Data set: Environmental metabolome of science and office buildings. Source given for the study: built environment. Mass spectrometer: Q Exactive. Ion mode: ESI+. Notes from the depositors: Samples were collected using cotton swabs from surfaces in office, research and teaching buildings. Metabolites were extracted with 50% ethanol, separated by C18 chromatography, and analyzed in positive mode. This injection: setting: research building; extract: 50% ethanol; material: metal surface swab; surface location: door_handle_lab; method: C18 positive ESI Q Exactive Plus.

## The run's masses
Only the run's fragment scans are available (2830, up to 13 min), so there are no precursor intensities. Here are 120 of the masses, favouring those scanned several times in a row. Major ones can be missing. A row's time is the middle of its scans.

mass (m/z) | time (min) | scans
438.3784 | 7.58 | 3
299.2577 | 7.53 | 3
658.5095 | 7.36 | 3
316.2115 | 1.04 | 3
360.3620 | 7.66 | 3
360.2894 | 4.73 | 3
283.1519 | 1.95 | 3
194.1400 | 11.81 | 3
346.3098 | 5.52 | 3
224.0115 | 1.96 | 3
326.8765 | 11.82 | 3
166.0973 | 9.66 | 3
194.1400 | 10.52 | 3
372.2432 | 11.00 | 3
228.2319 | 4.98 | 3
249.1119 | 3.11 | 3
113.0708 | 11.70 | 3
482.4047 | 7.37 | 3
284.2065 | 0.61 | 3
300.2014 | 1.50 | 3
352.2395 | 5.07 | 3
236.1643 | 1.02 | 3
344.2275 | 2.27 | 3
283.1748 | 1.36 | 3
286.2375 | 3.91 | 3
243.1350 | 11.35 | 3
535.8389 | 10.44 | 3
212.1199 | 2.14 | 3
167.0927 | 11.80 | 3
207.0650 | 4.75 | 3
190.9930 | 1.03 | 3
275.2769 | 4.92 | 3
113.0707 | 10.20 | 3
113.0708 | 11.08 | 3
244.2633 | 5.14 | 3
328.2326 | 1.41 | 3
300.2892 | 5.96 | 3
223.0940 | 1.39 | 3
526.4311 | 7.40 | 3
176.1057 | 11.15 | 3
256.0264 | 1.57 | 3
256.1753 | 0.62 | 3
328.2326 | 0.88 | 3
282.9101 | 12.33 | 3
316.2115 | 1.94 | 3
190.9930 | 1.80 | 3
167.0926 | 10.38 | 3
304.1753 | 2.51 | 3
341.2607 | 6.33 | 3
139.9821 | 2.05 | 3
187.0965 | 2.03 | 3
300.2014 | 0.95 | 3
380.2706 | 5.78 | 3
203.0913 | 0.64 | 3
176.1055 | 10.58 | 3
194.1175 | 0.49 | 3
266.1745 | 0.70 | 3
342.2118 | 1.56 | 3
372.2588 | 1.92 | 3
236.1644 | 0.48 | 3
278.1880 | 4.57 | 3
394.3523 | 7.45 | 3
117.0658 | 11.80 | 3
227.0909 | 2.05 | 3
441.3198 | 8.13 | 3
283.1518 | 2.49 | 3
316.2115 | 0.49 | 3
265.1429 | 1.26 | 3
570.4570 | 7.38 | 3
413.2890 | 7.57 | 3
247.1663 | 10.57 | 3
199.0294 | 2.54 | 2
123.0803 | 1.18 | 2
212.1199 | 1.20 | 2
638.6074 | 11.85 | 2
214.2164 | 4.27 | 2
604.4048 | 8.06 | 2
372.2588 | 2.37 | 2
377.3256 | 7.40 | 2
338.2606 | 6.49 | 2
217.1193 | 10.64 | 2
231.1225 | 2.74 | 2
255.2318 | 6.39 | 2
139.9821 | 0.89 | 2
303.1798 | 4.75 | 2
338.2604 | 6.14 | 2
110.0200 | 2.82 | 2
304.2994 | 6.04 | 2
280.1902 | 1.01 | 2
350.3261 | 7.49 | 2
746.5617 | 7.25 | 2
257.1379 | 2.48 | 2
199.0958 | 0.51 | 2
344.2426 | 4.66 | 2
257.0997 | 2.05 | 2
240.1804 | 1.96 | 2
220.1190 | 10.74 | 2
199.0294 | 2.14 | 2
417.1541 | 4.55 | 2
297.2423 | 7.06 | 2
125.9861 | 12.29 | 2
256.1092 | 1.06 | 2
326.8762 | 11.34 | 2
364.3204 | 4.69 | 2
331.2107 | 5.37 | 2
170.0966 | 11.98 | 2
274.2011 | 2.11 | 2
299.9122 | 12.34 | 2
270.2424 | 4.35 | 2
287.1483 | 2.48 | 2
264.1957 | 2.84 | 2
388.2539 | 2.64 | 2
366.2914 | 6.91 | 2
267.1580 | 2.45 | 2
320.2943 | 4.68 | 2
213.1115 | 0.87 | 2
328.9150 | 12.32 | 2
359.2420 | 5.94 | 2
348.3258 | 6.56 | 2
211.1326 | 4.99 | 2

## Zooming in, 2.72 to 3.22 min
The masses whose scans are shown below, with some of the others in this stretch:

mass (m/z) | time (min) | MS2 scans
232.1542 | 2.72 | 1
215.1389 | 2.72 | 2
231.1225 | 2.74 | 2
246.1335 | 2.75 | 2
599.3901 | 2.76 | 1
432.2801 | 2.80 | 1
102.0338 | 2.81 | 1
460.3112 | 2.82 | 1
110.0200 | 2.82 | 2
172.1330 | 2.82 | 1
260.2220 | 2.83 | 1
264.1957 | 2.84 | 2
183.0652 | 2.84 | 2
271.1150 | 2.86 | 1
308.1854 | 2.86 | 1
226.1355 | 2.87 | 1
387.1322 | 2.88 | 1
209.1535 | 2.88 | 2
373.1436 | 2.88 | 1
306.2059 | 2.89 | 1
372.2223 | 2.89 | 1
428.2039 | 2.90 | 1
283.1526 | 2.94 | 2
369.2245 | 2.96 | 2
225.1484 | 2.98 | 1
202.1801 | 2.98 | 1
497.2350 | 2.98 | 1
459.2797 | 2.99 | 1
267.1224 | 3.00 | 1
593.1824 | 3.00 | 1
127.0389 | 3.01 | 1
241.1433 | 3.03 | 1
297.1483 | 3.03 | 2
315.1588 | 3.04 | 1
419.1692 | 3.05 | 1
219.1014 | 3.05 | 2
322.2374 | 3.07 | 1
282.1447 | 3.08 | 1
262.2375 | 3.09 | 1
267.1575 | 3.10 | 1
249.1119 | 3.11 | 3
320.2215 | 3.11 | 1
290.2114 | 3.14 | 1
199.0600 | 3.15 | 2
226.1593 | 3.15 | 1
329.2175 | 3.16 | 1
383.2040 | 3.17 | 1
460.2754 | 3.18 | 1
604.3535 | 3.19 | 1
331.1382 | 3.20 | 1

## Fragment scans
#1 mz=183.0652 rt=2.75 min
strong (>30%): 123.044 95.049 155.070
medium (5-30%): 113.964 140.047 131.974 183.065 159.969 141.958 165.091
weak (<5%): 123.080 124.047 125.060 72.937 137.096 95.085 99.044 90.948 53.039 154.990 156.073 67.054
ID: Neutral formula C9H10O4 ([M+H]+); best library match Syringaldehyde, SMILES c1c(C=O)cc(OC)c(O)c1OC. Compound class: Phenols.
Peak assignments: m/z 53.039 C4H5+ (C5H6O4 lost); m/z 67.054 C5H7+ (C4H4O4 lost); m/z 95.049 C6H7O+ (C3H4O3 lost); m/z 123.044 C7H7O2+ (C2H4O2 lost); m/z 140.047 C7H8O3+•; m/z 155.070 C8H11O3+ (CO lost); m/z 183.065 C9H11O4+ precursor

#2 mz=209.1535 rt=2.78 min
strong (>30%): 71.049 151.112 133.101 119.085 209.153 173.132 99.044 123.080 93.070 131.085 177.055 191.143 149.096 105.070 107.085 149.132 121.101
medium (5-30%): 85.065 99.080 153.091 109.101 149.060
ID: Ion formula C13H21O2+; adduct and structure open.
Peak assignments: m/z 71.049 C4H7O+ (C9H14O lost); m/z 85.065 C5H9O+ (C8H12O lost); m/z 93.070 C7H9+ (C6H12O2 lost); m/z 99.044 C5H7O2+ (C8H14 lost); m/z 99.080 C6H11O+ (C7H10O lost); m/z 105.070 C8H9+ (C5H12O2 lost); m/z 107.085 C8H11+ (C5H10O2 lost); m/z 109.101 C8H13+ (C5H8O2 lost); m/z 119.085 C9H11+ (C4H10O2 lost); m/z 121.101 C9H13+ (C4H8O2 lost); m/z 123.080 C8H11O+ (C5H10O lost); m/z 131.085 C10H11+; m/z 133.101 C10H13+ (C3H8O2 lost); m/z 149.096 C10H13O+ (C3H8O lost); m/z 149.132 C11H17+ (C2H4O2 lost); m/z 151.112 C10H15O+ (C3H6O lost); m/z 153.091 C9H13O2+ (C4H8 lost); m/z 173.132 C13H17+ (2 H2O lost); m/z 191.143 C13H19O+ (H2O lost); m/z 209.153 C13H21O2+ precursor

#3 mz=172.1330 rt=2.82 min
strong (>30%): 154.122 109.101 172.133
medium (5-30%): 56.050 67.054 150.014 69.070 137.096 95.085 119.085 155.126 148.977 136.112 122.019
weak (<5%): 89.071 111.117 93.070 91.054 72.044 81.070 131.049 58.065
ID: Ion formula C9H18NO2+; adduct and structure open.
Peak assignments: m/z 56.050 C3H6N+ (C6H12O2 lost); m/z 67.054 C5H7+ (C4H11NO2 lost); m/z 69.070 C5H9+ (C4H9NO2 lost); m/z 93.070 C7H9+; m/z 95.085 C7H11+ (C2H7NO2 lost); m/z 109.101 C8H13+ (CH5NO2 lost); m/z 111.117 C8H15+ (CH3NO2 lost); m/z 119.085 C9H11+ (2 H2O + NH3 lost); m/z 136.112 C9H14N+ (2 H2O lost); m/z 137.096 C9H13O+ (H2O + NH3 lost); m/z 154.122 C9H16NO+ (H2O lost); m/z 172.133 C9H18NO2+ precursor

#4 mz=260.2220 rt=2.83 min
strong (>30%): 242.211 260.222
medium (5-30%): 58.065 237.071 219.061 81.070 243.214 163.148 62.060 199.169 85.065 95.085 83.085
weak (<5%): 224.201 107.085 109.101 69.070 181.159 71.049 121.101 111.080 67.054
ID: C14H30NO3+; most likely C14H29NO3 as [M+H]+. No structure assigned.
Peak assignments: m/z 58.065 C3H8N+; m/z 62.060 C2H8NO+ (C12H22O2 lost); m/z 69.070 C5H9+ (C9H21NO3 lost); m/z 81.070 C6H9+; m/z 83.085 C6H11+ (C8H19NO3 lost); m/z 85.065 C5H9O+ (C9H21NO2 lost); m/z 95.085 C7H11+; m/z 107.085 C8H11+; m/z 109.101 C8H13+; m/z 163.148 C12H19+; m/z 181.159 C12H21O+; m/z 199.169 C12H23O2+ (C2H7NO lost); m/z 224.201 C14H26NO+ (2 H2O lost); m/z 242.211 C14H28NO2+ (H2O lost); m/z 260.222 C14H30NO3+ precursor

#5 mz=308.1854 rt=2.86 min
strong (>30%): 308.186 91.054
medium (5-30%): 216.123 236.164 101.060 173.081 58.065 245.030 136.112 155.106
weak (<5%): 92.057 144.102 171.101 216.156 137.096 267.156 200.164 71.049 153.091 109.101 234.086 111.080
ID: Ion formula C17H26NO4+; adduct and structure open. Likely class: Benzene and substituted derivatives.
Peak assignments: m/z 58.065 C3H8N+; m/z 91.054 C7H7+; m/z 101.060 C5H9O2+; m/z 136.112 C9H14N+ (C8H12O4 lost); m/z 144.102 C7H14NO2+ (C10H12O2 lost); m/z 155.106 C9H15O2+ (C8H11NO2 lost); m/z 171.101 C9H15O3+ (C8H11NO lost); m/z 173.081 C8H13O4+ (C9H13N lost); m/z 216.123 C10H18NO4+ (C7H8 lost); m/z 236.164 C14H22NO2+ (C3H4O2 lost); m/z 308.186 C17H26NO4+ precursor

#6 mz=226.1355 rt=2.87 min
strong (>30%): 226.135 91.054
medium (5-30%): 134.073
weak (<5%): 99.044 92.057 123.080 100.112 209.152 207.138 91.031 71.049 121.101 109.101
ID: Ion formula C13H21ClN+; adduct and structure open. Likely class: Benzene and substituted derivatives.
Candidates, with the chance of each: 18% C[N+](C)(CCCCCl)Cc1ccccc1 as [M]+ (in silico); 5% N-benzyl-4-chloro-N-ethylbutan-1-amine, CCN(CCCCCl)Cc1ccccc1 as [M+H]+; 77% something else
Peak assignments: m/z 91.054 C7H7+ (C6H14ClN lost); m/z 134.073 C6H13ClN+ (C7H8 lost); m/z 226.135 C13H21ClN+ precursor

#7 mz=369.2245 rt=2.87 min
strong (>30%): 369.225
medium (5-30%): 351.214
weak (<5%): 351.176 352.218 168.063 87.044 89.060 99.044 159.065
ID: C18H34NaO6+; most likely C18H34O6 as [M+Na]+. No structure assigned.
Candidates for C18H34O6 [M+Na]+, with the chance of each: 14% Phloionic acid, O=C(O)CCCCCCCC(O)C(O)CCCCCCCC(=O)O; 3% 13-(2,3-dihydroxycyclopentyl)-6,7-dihydroxytridecanoic acid, O=C(O)CCCCC(O)C(O)CCCCCCC1CCC(O)C1O; 83% something else
Peak assignments: m/z 87.044 C4H7O2+; m/z 89.060 C4H9O2+; m/z 99.044 C5H7O2+; m/z 159.065 C7H11O4+; m/z 351.214 C18H32NaO5+ (H2O lost); m/z 369.225 C18H34NaO6+ precursor

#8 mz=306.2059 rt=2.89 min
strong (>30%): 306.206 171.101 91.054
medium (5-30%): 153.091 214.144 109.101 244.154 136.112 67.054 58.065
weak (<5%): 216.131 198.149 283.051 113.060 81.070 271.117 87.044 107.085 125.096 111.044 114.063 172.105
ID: Ion formula C18H28NO3+; adduct and structure open. Likely class: Benzene and substituted derivatives.
Peak assignments: m/z 58.065 C3H8N+; m/z 67.054 C5H7+; m/z 81.070 C6H9+; m/z 87.044 C4H7O2+; m/z 91.054 C7H7+; m/z 107.085 C8H11+ (C10H17NO3 lost); m/z 109.101 C8H13+ (C10H15NO3 lost); m/z 111.044 C6H7O2+ (C12H21NO lost); m/z 113.060 C6H9O2+ (C12H19NO lost); m/z 125.096 C8H13O+ (C10H15NO2 lost); m/z 136.112 C9H14N+ (C9H14O3 lost); m/z 153.091 C9H13O2+ (C9H15NO lost); m/z 171.101 C9H15O3+ (C9H13N lost); m/z 198.149 C11H20NO2+ (C7H8O lost); m/z 214.144 C11H20NO3+ (C7H8 lost); m/z 306.206 C18H28NO3+ precursor

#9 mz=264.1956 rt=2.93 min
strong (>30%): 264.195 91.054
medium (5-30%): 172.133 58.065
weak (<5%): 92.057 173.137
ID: C16H26NO2+; most likely C16H26NO2 as [M]+. No structure assigned.
Candidates for C16H26NO2 [M]+, with the chance of each: 18% C[N+](C)(CCCCCCC(=O)O)Cc1ccccc1 (in silico); 82% something else
Peak assignments: m/z 58.065 C3H8N+; m/z 91.054 C7H7+ (C9H19NO2 lost); m/z 172.133 C9H18NO2+ (C7H8 lost); m/z 264.195 C16H26NO2+ precursor

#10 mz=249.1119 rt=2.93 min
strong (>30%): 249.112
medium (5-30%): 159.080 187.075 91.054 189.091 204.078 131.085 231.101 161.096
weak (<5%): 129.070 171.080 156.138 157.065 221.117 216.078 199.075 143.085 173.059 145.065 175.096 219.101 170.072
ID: Ion formula C14H17O4+; adduct and structure open.
Peak assignments: m/z 91.054 C7H7+ (C7H10O4 lost); m/z 129.070 C10H9+ (C4H8O4 lost); m/z 131.085 C10H11+ (C4H6O4 lost); m/z 143.085 C11H11+ (C3H6O4 lost); m/z 145.065 C10H9O+ (C4H8O3 lost); m/z 157.065 C11H9O+ (C3H8O3 lost); m/z 159.080 C11H11O+ (C3H6O3 lost); m/z 161.096 C11H13O+ (C3H4O3 lost); m/z 171.080 C12H11O+ (C2H6O3 lost); m/z 173.059 C11H9O2+ (C3H8O2 lost); m/z 187.075 C12H11O2+ (C2H6O2 lost); m/z 189.091 C12H13O2+ (C2H4O2 lost); m/z 199.075 C13H11O2+; m/z 204.078 C12H12O3+•; m/z 216.078 C13H12O3+•; m/z 219.101 C13H15O3+ (CH2O lost); m/z 221.117 C13H17O3+ (CO lost); m/z 231.101 C14H15O3+ (H2O lost); m/z 249.112 C14H17O4+ precursor

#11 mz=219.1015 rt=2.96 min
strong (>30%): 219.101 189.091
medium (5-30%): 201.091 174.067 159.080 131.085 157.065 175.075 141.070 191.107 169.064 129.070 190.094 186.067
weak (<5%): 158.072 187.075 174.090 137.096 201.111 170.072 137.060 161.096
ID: Ion formula C13H15O3+; adduct and structure open.
Peak assignments: m/z 129.070 C10H9+ (C3H6O3 lost); m/z 131.085 C10H11+ (C3H4O3 lost); m/z 137.096 C9H13O+ (C4H2O2 lost); m/z 141.070 C11H9+ (C2H6O3 lost); m/z 157.065 C11H9O+ (C2H6O2 lost); m/z 159.080 C11H11O+ (C2H4O2 lost); m/z 169.064 C12H9O+; m/z 174.067 C11H10O2+•; m/z 175.075 C11H11O2+ (C2H4O lost); m/z 187.075 C12H11O2+ (CH4O lost); m/z 189.091 C12H13O2+ (CH2O lost); m/z 191.107 C12H15O2+ (CO lost); m/z 201.091 C13H13O2+ (H2O lost); m/z 219.101 C13H15O3+ precursor

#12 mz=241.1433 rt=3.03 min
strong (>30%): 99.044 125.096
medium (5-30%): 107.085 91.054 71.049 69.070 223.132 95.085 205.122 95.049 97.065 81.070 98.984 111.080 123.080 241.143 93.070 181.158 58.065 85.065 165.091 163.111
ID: C13H21O4+; most likely C13H20O4 as [M+H]+. No structure assigned.
Peak assignments: m/z 69.070 C5H9+ (C8H12O4 lost); m/z 71.049 C4H7O+ (C9H14O3 lost); m/z 81.070 C6H9+ (C7H12O4 lost); m/z 85.065 C5H9O+ (C8H12O3 lost); m/z 91.054 C7H7+ (C6H14O4 lost); m/z 93.070 C7H9+ (C6H12O4 lost); m/z 95.049 C6H7O+ (C7H14O3 lost); m/z 95.085 C7H11+ (C6H10O4 lost); m/z 97.065 C6H9O+ (C7H12O3 lost); m/z 99.044 C5H7O2+ (C8H14O2 lost); m/z 107.085 C8H11+ (C5H10O4 lost); m/z 111.080 C7H11O+ (C6H10O3 lost); m/z 123.080 C8H11O+ (C5H10O3 lost); m/z 125.096 C8H13O+ (C5H8O3 lost); m/z 163.111 C11H15O+ (C2H6O3 lost); m/z 165.091 C10H13O2+ (C3H8O2 lost); m/z 205.122 C13H17O2+ (2 H2O lost); m/z 223.132 C13H19O3+ (H2O lost); m/z 241.143 C13H21O4+ precursor

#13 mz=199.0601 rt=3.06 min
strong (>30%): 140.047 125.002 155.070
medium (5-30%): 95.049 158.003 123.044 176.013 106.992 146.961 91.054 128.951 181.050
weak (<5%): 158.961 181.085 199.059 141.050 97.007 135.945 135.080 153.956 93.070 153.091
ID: C9H11O5+; most likely C9H10O5 as [M+H]+. No structure assigned. Likely class: Benzene and substituted derivatives.
Peak assignments: m/z 91.054 C7H7+ (C2H4O5 lost); m/z 95.049 C6H7O+ (C3H4O4 lost); m/z 123.044 C7H7O2+ (C2H4O3 lost); m/z 140.047 C7H8O3+•; m/z 155.070 C8H11O3+ (CO2 lost); m/z 181.050 C9H9O4+ (H2O lost); m/z 199.059 C9H11O5+ precursor

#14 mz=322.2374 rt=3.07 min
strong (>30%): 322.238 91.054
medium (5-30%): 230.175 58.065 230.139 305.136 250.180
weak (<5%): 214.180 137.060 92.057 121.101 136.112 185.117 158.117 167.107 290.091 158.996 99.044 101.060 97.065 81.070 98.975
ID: Ion formula C19H32NO3+; adduct and structure open.
Peak assignments: m/z 58.065 C3H8N+; m/z 91.054 C7H7+; m/z 121.101 C9H13+; m/z 136.112 C9H14N+ (C10H18O3 lost); m/z 137.060 C8H9O2+ (C11H23NO lost); m/z 158.117 C8H16NO2+ (C11H16O lost); m/z 185.117 C10H17O3+ (C9H15N lost); m/z 214.180 C12H24NO2+ (C7H8O lost); m/z 230.175 C12H24NO3+ (C7H8 lost); m/z 250.180 C15H24NO2+ (C4H8O lost); m/z 322.238 C19H32NO3+ precursor

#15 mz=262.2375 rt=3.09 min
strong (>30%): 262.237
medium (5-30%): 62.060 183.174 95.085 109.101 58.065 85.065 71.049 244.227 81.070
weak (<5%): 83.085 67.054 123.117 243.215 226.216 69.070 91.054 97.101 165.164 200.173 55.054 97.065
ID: Ion formula probably C14H32NO3+.
Peak assignments: m/z 55.054 C4H7+; m/z 58.065 C3H8N+; m/z 62.060 C2H8NO+; m/z 67.054 C5H7+; m/z 69.070 C5H9+; m/z 71.049 C4H7O+; m/z 81.070 C6H9+; m/z 83.085 C6H11+; m/z 85.065 C5H9O+; m/z 91.054 C7H7+; m/z 95.085 C7H11+; m/z 97.065 C6H9O+; m/z 97.101 C7H13+; m/z 109.101 C8H13+; m/z 123.117 C9H15+; m/z 165.164 C12H21+; m/z 183.174 C12H23O+; m/z 226.216 C14H28NO+ (2 H2O lost); m/z 244.227 C14H30NO2+ (H2O lost); m/z 262.237 C14H32NO3+ precursor

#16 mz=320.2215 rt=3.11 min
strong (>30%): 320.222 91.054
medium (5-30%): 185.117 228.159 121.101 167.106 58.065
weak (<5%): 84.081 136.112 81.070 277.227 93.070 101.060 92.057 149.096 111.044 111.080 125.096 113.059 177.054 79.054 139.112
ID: Ion formula C19H30NO3+; adduct and structure open.
Peak assignments: m/z 58.065 C3H8N+; m/z 81.070 C6H9+; m/z 84.081 C5H10N+; m/z 91.054 C7H7+; m/z 93.070 C7H9+; m/z 121.101 C9H13+ (C10H17NO3 lost); m/z 136.112 C9H14N+ (C10H16O3 lost); m/z 167.106 C10H15O2+ (C9H15NO lost); m/z 185.117 C10H17O3+ (C9H13N lost); m/z 228.159 C12H22NO3+ (C7H8 lost); m/z 320.222 C19H30NO3+ precursor

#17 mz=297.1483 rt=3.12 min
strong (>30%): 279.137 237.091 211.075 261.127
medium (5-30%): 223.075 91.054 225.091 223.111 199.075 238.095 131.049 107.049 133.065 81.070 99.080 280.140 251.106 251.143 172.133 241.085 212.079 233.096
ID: Ion formula C19H21O3+; adduct and structure open.
Peak assignments: m/z 81.070 C6H9+; m/z 91.054 C7H7+; m/z 99.080 C6H11O+ (C13H10O2 lost); m/z 107.049 C7H7O+ (C12H14O2 lost); m/z 131.049 C9H7O+ (C10H14O2 lost); m/z 133.065 C9H9O+ (C10H12O2 lost); m/z 199.075 C13H11O2+ (C6H10O lost); m/z 211.075 C14H11O2+ (C5H10O lost); m/z 223.075 C15H11O2+ (C4H10O lost); m/z 223.111 C16H15O+ (C3H6O2 lost); m/z 225.091 C15H13O2+ (C4H8O lost); m/z 233.096 C17H13O+; m/z 237.091 C16H13O2+ (C3H8O lost); m/z 241.085 C15H13O3+ (C4H8 lost); m/z 251.106 C17H15O2+ (C2H6O lost); m/z 251.143 C18H19O+ (CH2O2 lost); m/z 261.127 C19H17O+ (2 H2O lost); m/z 279.137 C19H19O2+ (H2O lost)

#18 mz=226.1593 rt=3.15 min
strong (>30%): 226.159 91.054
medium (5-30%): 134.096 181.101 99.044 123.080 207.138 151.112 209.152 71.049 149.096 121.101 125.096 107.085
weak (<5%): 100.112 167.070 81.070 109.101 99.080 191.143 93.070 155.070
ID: Ion formula probably C16H20N+.
Peak assignments: m/z 81.070 C6H9+ (C10H11N lost); m/z 91.054 C7H7+ (C9H13N lost); m/z 93.070 C7H9+ (C9H11N lost); m/z 100.112 C6H14N+ (C10H6 lost); m/z 107.085 C8H11+ (C8H9N lost); m/z 109.101 C8H13+ (C8H7N lost); m/z 121.101 C9H13+ (C7H7N lost); m/z 134.096 C9H12N+ (C7H8 lost); m/z 181.101 C14H13+ (C2H7N lost); m/z 226.159 C16H20N+ precursor

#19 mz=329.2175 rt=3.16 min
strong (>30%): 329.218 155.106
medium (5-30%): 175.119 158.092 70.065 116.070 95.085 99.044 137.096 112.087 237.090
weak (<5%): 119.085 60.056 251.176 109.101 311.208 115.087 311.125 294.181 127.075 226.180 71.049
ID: C15H29N4O4+; most likely C15H28N4O4 as [M+H]+. No structure assigned. Likely class: Carboxylic acids and derivatives.
Peak assignments: m/z 70.065 C4H8N+; m/z 71.049 C4H7O+; m/z 95.085 C7H11+; m/z 99.044 C5H7O2+; m/z 109.101 C8H13+; m/z 112.087 C5H10N3+; m/z 115.087 C5H11N2O+; m/z 116.070 C5H10NO2+; m/z 119.085 C9H11+; m/z 127.075 C7H11O2+; m/z 137.096 C9H13O+ (C6H16N4O3 lost); m/z 155.106 C9H15O2+ (C6H14N4O2 lost); m/z 158.092 C6H12N3O2+ (C9H17NO2 lost); m/z 175.119 C6H15N4O2+ (C9H14O2 lost); m/z 226.180 C13H24NO2+ (C2H5N3O2 lost); m/z 251.176 C14H23N2O2+ (CH6N2O2 lost); m/z 294.181 C15H24N3O3+ (H2O + NH3 lost); m/z 311.208 C15H27N4O3+ (H2O lost); m/z 329.218 C15H29N4O4+ precursor

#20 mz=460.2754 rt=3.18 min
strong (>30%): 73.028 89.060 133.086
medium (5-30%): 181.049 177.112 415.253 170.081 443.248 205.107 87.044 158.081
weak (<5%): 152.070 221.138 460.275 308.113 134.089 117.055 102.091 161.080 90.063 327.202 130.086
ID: C19H42NO11+; most likely C19H38O11 as [M+NH4]+. No structure assigned. Likely class: Carboxylic acids and derivatives.
Candidates for C19H38O11 [M+NH4]+, with the chance of each: 21% O=COCCOCCOCCOCCOCCOCCOCCOCCOCCO (in silico); 79% something else
Peak assignments: m/z 73.028 C3H5O2+; m/z 87.044 C4H7O2+; m/z 89.060 C4H9O2+; m/z 133.086 C6H13O3+; m/z 152.070 C8H10NO2+; m/z 158.081 C7H12NO3+; m/z 170.081 C8H12NO3+; m/z 177.112 C8H17O4+; m/z 181.049 C9H9O4+; m/z 205.107 C9H17O5+; m/z 415.253 C18H39O10+ (CH3NO lost); m/z 443.248 C19H39O11+ (NH3 lost); m/z 460.275 C19H42NO11+ precursor

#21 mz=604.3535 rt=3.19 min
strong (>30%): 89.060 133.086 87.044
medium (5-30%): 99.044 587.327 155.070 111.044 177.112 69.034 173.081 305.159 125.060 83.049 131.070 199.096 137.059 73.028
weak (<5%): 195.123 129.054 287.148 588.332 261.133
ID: C26H54NO14+; most likely C26H50O14 as [M+NH4]+. No structure assigned.
Peak assignments: m/z 69.034 C4H5O+; m/z 73.028 C3H5O2+; m/z 83.049 C5H7O+; m/z 87.044 C4H7O2+; m/z 89.060 C4H9O2+; m/z 99.044 C5H7O2+; m/z 111.044 C6H7O2+; m/z 125.060 C7H9O2+; m/z 129.054 C6H9O3+; m/z 131.070 C6H11O3+; m/z 133.086 C6H13O3+; m/z 137.059 C8H9O2+; m/z 155.070 C8H11O3+; m/z 173.081 C8H13O4+; m/z 177.112 C8H17O4+; m/z 195.123 C8H19O5+; m/z 199.096 C10H15O4+; m/z 261.133 C12H21O6+; m/z 287.148 C14H23O6+; m/z 305.159 C14H25O7+; m/z 587.327 C26H51O14+ (NH3 lost)

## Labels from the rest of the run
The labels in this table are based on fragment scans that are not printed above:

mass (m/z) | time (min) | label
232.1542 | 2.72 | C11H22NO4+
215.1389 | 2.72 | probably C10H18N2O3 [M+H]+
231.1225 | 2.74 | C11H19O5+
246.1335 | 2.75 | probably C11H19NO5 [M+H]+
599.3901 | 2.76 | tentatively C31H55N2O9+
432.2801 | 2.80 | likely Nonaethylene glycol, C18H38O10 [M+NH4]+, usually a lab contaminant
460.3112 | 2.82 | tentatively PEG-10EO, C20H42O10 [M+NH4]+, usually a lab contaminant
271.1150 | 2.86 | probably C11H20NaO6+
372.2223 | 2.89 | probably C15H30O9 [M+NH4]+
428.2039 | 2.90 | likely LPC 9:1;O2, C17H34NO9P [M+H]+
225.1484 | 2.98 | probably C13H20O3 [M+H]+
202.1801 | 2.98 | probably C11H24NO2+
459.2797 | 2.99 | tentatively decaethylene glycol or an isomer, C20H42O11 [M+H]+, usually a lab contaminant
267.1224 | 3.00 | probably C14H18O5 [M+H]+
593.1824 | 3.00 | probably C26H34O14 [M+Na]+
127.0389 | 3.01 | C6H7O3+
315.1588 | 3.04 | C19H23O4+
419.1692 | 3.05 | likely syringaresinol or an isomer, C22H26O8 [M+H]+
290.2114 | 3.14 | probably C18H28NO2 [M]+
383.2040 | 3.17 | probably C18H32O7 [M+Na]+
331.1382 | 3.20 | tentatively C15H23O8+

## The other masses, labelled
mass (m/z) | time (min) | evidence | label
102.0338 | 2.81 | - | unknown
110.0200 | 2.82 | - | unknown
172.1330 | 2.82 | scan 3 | C9H18NO2+
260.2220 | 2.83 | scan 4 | probably C14H29NO3 [M+H]+
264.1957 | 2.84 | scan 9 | probably C16H26NO2 [M]+
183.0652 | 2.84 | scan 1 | putatively Syringaldehyde, C9H10O4 [M+H]+
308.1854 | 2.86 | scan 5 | C17H26NO4+
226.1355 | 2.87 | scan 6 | C13H21ClN+
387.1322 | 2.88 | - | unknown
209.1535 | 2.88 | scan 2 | C13H21O2+
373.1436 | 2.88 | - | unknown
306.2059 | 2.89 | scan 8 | C18H28NO3+
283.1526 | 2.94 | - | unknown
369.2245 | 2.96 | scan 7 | probably C18H34O6 [M+Na]+
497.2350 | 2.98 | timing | probably [M+K]+ of the molecule that gives 459.2797 (tentatively decaethylene glycol or an isomer), usually a lab contaminant
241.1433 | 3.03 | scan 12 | probably C13H20O4 [M+H]+
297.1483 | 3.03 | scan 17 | C19H21O3+
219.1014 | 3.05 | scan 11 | C13H15O3+
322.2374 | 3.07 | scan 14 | C19H32NO3+
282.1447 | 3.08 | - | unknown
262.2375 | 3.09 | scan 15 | tentatively C14H32NO3+
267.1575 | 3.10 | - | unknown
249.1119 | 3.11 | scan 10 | C14H17O4+
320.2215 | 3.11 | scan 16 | C19H30NO3+
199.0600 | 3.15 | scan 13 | probably C9H10O5 [M+H]+
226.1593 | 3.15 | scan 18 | tentatively C16H20N+
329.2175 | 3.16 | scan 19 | probably C15H28N4O4 [M+H]+
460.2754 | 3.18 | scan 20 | probably C19H38O11 [M+NH4]+
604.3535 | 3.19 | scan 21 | probably C26H50O14 [M+NH4]+

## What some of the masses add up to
- At 2.99 min, 2 masses probably come from one molecule, tentatively decaethylene glycol or an isomer (C20H42O11), usually a lab contaminant: 459.2797 [M+H]+ and 497.2350 [M+K]+.